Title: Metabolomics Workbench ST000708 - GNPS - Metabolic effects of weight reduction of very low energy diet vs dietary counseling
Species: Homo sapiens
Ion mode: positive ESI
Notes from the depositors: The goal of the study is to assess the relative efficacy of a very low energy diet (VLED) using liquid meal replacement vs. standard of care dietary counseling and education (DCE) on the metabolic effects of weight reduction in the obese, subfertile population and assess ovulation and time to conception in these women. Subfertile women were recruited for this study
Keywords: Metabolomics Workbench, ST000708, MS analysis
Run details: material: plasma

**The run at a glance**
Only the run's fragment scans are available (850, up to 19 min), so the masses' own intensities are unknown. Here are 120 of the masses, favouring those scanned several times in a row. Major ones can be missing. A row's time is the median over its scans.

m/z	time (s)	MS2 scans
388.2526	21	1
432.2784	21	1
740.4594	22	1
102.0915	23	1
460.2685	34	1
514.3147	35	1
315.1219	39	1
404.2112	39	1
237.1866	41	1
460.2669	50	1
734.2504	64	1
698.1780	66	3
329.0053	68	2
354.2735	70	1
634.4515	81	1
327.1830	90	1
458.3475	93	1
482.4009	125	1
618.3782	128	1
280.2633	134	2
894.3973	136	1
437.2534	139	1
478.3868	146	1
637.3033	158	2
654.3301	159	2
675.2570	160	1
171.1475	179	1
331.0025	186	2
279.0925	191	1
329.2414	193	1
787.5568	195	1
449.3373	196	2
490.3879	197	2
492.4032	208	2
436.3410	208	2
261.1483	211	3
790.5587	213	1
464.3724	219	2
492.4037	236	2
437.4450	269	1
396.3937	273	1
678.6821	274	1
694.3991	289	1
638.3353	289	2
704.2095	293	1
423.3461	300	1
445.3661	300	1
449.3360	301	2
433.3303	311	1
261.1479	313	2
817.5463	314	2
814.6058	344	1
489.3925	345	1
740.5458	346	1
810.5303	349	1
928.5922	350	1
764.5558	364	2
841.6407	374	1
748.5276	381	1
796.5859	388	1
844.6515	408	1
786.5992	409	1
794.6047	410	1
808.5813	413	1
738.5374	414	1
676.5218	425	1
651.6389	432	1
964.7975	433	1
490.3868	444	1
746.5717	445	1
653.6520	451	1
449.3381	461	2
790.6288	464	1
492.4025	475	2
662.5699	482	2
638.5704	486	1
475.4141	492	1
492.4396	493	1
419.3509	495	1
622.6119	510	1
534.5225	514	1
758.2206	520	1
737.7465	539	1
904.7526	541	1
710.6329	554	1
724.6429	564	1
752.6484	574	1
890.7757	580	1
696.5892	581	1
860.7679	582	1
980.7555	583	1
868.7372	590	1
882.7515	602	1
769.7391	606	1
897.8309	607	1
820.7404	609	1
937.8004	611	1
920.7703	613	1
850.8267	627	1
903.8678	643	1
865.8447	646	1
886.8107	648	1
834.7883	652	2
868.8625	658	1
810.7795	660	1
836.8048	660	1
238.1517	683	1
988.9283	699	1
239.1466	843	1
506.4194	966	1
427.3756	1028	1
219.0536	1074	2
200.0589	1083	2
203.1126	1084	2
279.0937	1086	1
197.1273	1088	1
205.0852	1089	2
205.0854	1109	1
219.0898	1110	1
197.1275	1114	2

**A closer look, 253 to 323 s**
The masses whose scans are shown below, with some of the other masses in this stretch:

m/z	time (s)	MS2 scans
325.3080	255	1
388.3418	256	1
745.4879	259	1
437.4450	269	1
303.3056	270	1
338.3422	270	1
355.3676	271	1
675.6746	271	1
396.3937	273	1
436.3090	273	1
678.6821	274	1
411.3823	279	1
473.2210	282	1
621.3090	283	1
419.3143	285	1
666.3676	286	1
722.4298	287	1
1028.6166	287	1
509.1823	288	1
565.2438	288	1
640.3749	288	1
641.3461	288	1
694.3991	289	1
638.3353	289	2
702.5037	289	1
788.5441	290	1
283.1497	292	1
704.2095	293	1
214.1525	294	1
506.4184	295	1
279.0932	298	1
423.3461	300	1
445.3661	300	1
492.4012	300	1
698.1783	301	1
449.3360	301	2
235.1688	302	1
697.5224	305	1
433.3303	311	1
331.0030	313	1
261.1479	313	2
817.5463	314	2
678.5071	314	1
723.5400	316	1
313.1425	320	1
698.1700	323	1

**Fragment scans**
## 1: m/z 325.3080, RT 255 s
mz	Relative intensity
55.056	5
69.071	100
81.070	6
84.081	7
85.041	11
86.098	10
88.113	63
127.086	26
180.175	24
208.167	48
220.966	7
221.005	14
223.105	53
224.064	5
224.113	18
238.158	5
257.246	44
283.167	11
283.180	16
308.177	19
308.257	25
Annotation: Mass differences fit C5H8 to 257.246. By mass alone: 88.113 C5H14N+, 84.081 C5H10N+, 81.070 C6H9+.

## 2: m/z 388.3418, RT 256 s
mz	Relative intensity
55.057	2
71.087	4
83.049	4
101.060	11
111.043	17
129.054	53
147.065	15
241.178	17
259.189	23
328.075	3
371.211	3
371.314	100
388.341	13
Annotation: The ion is C22H46NO4+.
Fragment ions:
- 101.060: C5H9O2+
- 111.043: C6H7O2+
- 129.054: C6H9O3+
- 147.065: C6H11O4+
- 259.189: C14H27O4+ loss of C8H19N
- 371.314: C22H43O4+ loss of NH3
- 388.341: C22H46NO4+ precursor

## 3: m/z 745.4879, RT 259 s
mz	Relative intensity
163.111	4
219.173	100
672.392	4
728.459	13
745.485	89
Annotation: [M+NH4]+ of C44H61N3O6; best candidate, uncertain: CC(C)(C)c1cc(Cn2c(=O)n(Cc3cc(C(C)(C)C)c(O)c(C(C)(C)C)c3)c(=O)n(Cc3cc(C(C)(C)C)c(O)c(C(C)(C)C)c3)c2=O)ccc1O.
Candidates for C44H61N3O6 [M+NH4]+, with the chance of each:
- CC(C)(C)c1cc(Cn2c(=O)n(Cc3cc(C(C)(C)C)c(O)c(C(C)(C)C)c3)c(=O)n(Cc3cc(C(C)(C)C)c(O)c(C(C)(C)C)c3)c2=O)ccc1O, p=0.67
- something else, p=0.33
Fragment ions:
- 728.459: C44H62N3O6+ loss of NH3
- 745.485: C44H65N4O6+ precursor

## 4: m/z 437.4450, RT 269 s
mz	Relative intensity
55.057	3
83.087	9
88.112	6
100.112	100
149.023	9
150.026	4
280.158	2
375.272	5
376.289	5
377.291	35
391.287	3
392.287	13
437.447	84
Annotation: C28H57N2O+; most likely C28H56N2O as [M+H]+. No structure assigned.
Fragment ions:
- 88.112: C5H14N+
- 100.112: C6H14N+
- 437.447: C28H57N2O+ precursor

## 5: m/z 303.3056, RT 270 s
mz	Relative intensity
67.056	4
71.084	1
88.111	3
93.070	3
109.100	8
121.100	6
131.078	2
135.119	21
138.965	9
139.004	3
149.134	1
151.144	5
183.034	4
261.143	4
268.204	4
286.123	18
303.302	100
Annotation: Tentative composition C22H39+. This scan alone may not settle the call.

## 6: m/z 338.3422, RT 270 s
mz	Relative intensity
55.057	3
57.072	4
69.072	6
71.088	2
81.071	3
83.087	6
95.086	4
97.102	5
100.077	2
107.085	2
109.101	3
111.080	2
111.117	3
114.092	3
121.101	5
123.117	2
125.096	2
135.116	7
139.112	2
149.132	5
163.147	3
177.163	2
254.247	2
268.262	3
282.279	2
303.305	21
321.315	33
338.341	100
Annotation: The ion is C22H44NO+.
Fragment ions:
- 107.085: C8H11+
- 109.101: C8H13+
- 111.080: C7H11O+
- 111.117: C8H15+
- 114.092: C6H12NO+
- 121.101: C9H13+
- 123.117: C9H15+
- 125.096: C8H13O+
- 135.116: C10H15+
- 139.112: C9H15O+ loss of C13H29N
- 149.132: C11H17+
- 163.147: C12H19+
- 177.163: C13H21+
- 254.247: C16H32NO+ loss of C6H12
- 268.262: C17H34NO+ loss of C5H10
- 282.279: C18H36NO+ loss of C4H8
- 303.305: C22H39+ loss of H2O + NH3
- 321.315: C22H41O+ loss of NH3
- 338.341: C22H44NO+ precursor

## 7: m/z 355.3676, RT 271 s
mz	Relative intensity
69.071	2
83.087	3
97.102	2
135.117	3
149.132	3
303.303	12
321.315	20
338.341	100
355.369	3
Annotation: Tentative composition C22H47N2O+.
Fragment ions:
- 338.341: C22H44NO+ loss of NH3
- 355.369: C22H47N2O+ precursor

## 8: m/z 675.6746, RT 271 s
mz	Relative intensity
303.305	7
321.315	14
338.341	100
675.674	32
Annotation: The ion is C44H87N2O2+.
Fragment ions:
- 303.305: C22H39+
- 321.315: C22H41O+
- 338.341: C22H44NO+
- 675.674: C44H87N2O2+ precursor

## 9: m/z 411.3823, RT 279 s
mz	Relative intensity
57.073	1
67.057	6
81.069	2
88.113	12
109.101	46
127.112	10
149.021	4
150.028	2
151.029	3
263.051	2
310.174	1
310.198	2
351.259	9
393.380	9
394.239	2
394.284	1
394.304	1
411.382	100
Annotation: Tentative composition C26H51O3+. This scan alone may not settle the call.
Fragment ions:
- 109.101: C8H13+
- 127.112: C8H15O+
- 411.382: C26H51O3+ precursor

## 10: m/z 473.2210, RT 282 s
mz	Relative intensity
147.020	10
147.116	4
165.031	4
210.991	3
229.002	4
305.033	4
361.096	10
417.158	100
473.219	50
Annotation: Mass differences fit C4H8 to 417.158. Tentative formulas, best first: C23H39O6P2+ 0.46.

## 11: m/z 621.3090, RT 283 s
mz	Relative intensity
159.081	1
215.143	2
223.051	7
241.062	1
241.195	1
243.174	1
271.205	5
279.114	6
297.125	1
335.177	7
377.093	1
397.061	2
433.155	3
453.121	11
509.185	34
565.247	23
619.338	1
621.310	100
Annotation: C33H51O7P2+; most likely C33H50O7P2 as [M+H]+. No structure assigned. Class: Benzene and substituted derivatives.
Fragment ions:
- 215.143: C15H19O+
- 223.051: C11H12O3P+
- 271.205: C19H27O+
- 279.114: C15H20O3P+
- 397.061: C17H19O7P2+
- 433.155: C19H31O7P2+ loss of C14H20
- 453.121: C21H27O7P2+ loss of C12H24
- 509.185: C25H35O7P2+ loss of C8H16
- 565.247: C29H43O7P2+ loss of C4H8
- 621.310: C33H51O7P2+ precursor

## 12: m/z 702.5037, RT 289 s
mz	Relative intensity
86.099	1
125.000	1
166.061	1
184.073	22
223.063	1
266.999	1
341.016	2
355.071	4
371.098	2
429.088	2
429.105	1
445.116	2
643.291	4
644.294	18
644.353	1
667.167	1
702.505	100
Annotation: Lipid: PC 30:2 (C38H72NO8P, [M+H]+).
Fragment ions:
- 184.073: C5H15NO4P+
- 702.505: C38H73NO8P+ precursor

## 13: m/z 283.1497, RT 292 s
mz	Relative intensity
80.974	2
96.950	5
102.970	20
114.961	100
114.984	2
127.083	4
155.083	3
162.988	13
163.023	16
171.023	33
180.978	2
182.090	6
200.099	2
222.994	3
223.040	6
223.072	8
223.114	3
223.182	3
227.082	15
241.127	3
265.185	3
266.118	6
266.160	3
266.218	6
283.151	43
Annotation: Tentative composition C12H28O3PS+.
Fragment ions:
- 114.961: H4O3PS+ loss of C12H24
- 171.023: C4H12O3PS+ loss of C8H16
- 283.151: C12H28O3PS+ precursor

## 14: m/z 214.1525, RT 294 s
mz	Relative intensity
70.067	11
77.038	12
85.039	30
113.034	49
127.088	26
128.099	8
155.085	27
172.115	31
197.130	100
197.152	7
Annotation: By mass alone: 113.034 C4H5N2O2+.

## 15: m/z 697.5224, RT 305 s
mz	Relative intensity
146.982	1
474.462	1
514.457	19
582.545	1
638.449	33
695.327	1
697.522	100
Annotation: Lipid SM 32:1;O2 (C37H75N2O6P, [M+Na]+); chains and positions are not fixed.
Fragment ions:
- 514.457: C32H61NNaO2+ loss of C5H14NO4P
- 638.449: C34H66NNaO6P+ loss of C3H9N
- 697.522: C37H75N2NaO6P+ precursor

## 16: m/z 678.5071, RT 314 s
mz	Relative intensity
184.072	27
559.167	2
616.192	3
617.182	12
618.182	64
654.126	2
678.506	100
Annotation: The ion is C36H73NO8P+.

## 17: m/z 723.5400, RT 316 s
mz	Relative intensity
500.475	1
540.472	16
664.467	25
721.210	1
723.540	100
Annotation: Tentatively the lipid SM 34:2;O2 (C39H77N2O6P, [M+Na]+).
Fragment ions:
- 540.472: C34H63NNaO2+ loss of C5H14NO4P
- 664.467: C36H68NNaO6P+ loss of C3H9N
- 723.540: C39H77N2NaO6P+ precursor

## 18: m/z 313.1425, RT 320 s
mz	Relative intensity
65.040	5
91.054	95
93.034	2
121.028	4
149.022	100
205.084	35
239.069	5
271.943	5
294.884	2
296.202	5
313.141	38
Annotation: [M+H]+ of C19H20O4; probably Benzyl butyl phthalate, CCCCOC(=O)c1ccccc1C(=O)OCc1ccccc1 or a near isomer.
Candidates for C19H20O4 [M+H]+, with the chance of each:
- Benzyl butyl phthalate, CCCCOC(=O)c1ccccc1C(=O)OCc1ccccc1, p=0.45
- something else, p=0.55
Fragment ions:
- 91.054: C7H7+
- 121.028: C7H5O2+ loss of C12H16O2
- 149.022: C8H5O3+ loss of C11H16O
- 239.069: C15H11O3+ loss of C4H10O
- 313.141: C19H21O4+ precursor

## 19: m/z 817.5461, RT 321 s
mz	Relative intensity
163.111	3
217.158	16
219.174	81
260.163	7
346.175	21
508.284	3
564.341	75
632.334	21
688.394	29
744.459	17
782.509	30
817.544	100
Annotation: C48H73N4O7+; most likely C48H69N3O7 as [M+NH4]+. No structure assigned. Class: Benzene and substituted derivatives.
Candidates for C48H69N3O7 [M+NH4]+, with the chance of each:
- CC(C)(C)c1cc(Cn2c(=O)n(Cc3cc(C(C)(C)C)c(O)c(C(C)(C)C)c3)c(=O)n(C(O)c3cc(C(C)(C)C)c(O)c(C(C)(C)C)c3)c2=O)cc(C(C)(C)C)c1O (in silico), p=0.12
- CC(C)(C)c1cc(Cn2c(=O)n(Cc3cc(C(C)(C)C)c(O)c(C(C)(C)C)c3)c(=O)n(Cc3cc(C(C)(C)C)c(O)c(C(C)(C)CO)c3)c2=O)cc(C(C)(C)C)c1O (in silico), p=0.04
- something else, p=0.84
Fragment ions:
- 217.158: C15H21O+
- 219.174: C15H23O+
- 260.163: C16H22NO2+
- 346.175: C18H24N3O4+
- 564.341: C33H46N3O5+
- 632.334: C36H46N3O7+ loss of C12H27N
- 688.394: C40H54N3O7+ loss of C8H19N
- 744.459: C44H62N3O7+ loss of C4H11N
- 782.509: C48H68N3O6+ loss of H2O + NH3
- 817.544: C48H73N4O7+ precursor

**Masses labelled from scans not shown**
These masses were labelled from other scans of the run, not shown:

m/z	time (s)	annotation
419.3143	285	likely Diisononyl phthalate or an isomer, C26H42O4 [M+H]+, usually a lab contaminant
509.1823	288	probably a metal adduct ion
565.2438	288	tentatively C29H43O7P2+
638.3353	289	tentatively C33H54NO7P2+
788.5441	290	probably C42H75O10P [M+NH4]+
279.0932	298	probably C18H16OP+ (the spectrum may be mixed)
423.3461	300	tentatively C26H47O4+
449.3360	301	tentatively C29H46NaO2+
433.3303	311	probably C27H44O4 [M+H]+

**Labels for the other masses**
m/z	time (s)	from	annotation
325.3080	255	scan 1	unknown
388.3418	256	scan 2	C22H46NO4+
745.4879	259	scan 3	tentatively CC(C)(C)c1cc(Cn2c(=O)n(Cc3cc(C(C)(C)C)c(O)c(C(C)(C)C)c3)c(=O)n(Cc3cc(C(C)(C)C)c(O)c(C(C)(C)C)c3)c2=O)ccc1O, C44H61N3O6 [M+NH4]+, usually a lab contaminant
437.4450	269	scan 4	probably C28H56N2O [M+H]+
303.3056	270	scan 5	tentatively C22H39+
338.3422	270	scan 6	C22H44NO+
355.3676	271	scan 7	tentatively C22H47N2O+
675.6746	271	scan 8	C44H87N2O2+
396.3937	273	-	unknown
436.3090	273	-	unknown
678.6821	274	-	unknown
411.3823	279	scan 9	tentatively C26H51O3+
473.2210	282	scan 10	unknown
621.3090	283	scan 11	probably C33H50O7P2 [M+H]+
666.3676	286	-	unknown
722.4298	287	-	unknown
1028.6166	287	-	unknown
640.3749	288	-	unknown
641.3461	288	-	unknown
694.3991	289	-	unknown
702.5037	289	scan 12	PC 30:2, C38H72NO8P [M+H]+
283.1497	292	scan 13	tentatively C12H28O3PS+
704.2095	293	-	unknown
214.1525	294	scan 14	unknown
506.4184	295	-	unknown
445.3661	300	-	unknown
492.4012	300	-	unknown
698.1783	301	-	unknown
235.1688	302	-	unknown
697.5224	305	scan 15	SM 32:1;O2, C37H75N2O6P [M+Na]+
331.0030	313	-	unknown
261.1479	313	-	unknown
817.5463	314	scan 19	probably C48H69N3O7 [M+NH4]+
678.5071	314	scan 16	probably C36H73NO8P+
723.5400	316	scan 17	tentatively SM 34:2;O2, C39H77N2O6P [M+Na]+
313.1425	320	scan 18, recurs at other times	likely Benzyl butyl phthalate or an isomer, C19H20O4 [M+H]+, usually a lab contaminant (perhaps background, or a peak's tail)
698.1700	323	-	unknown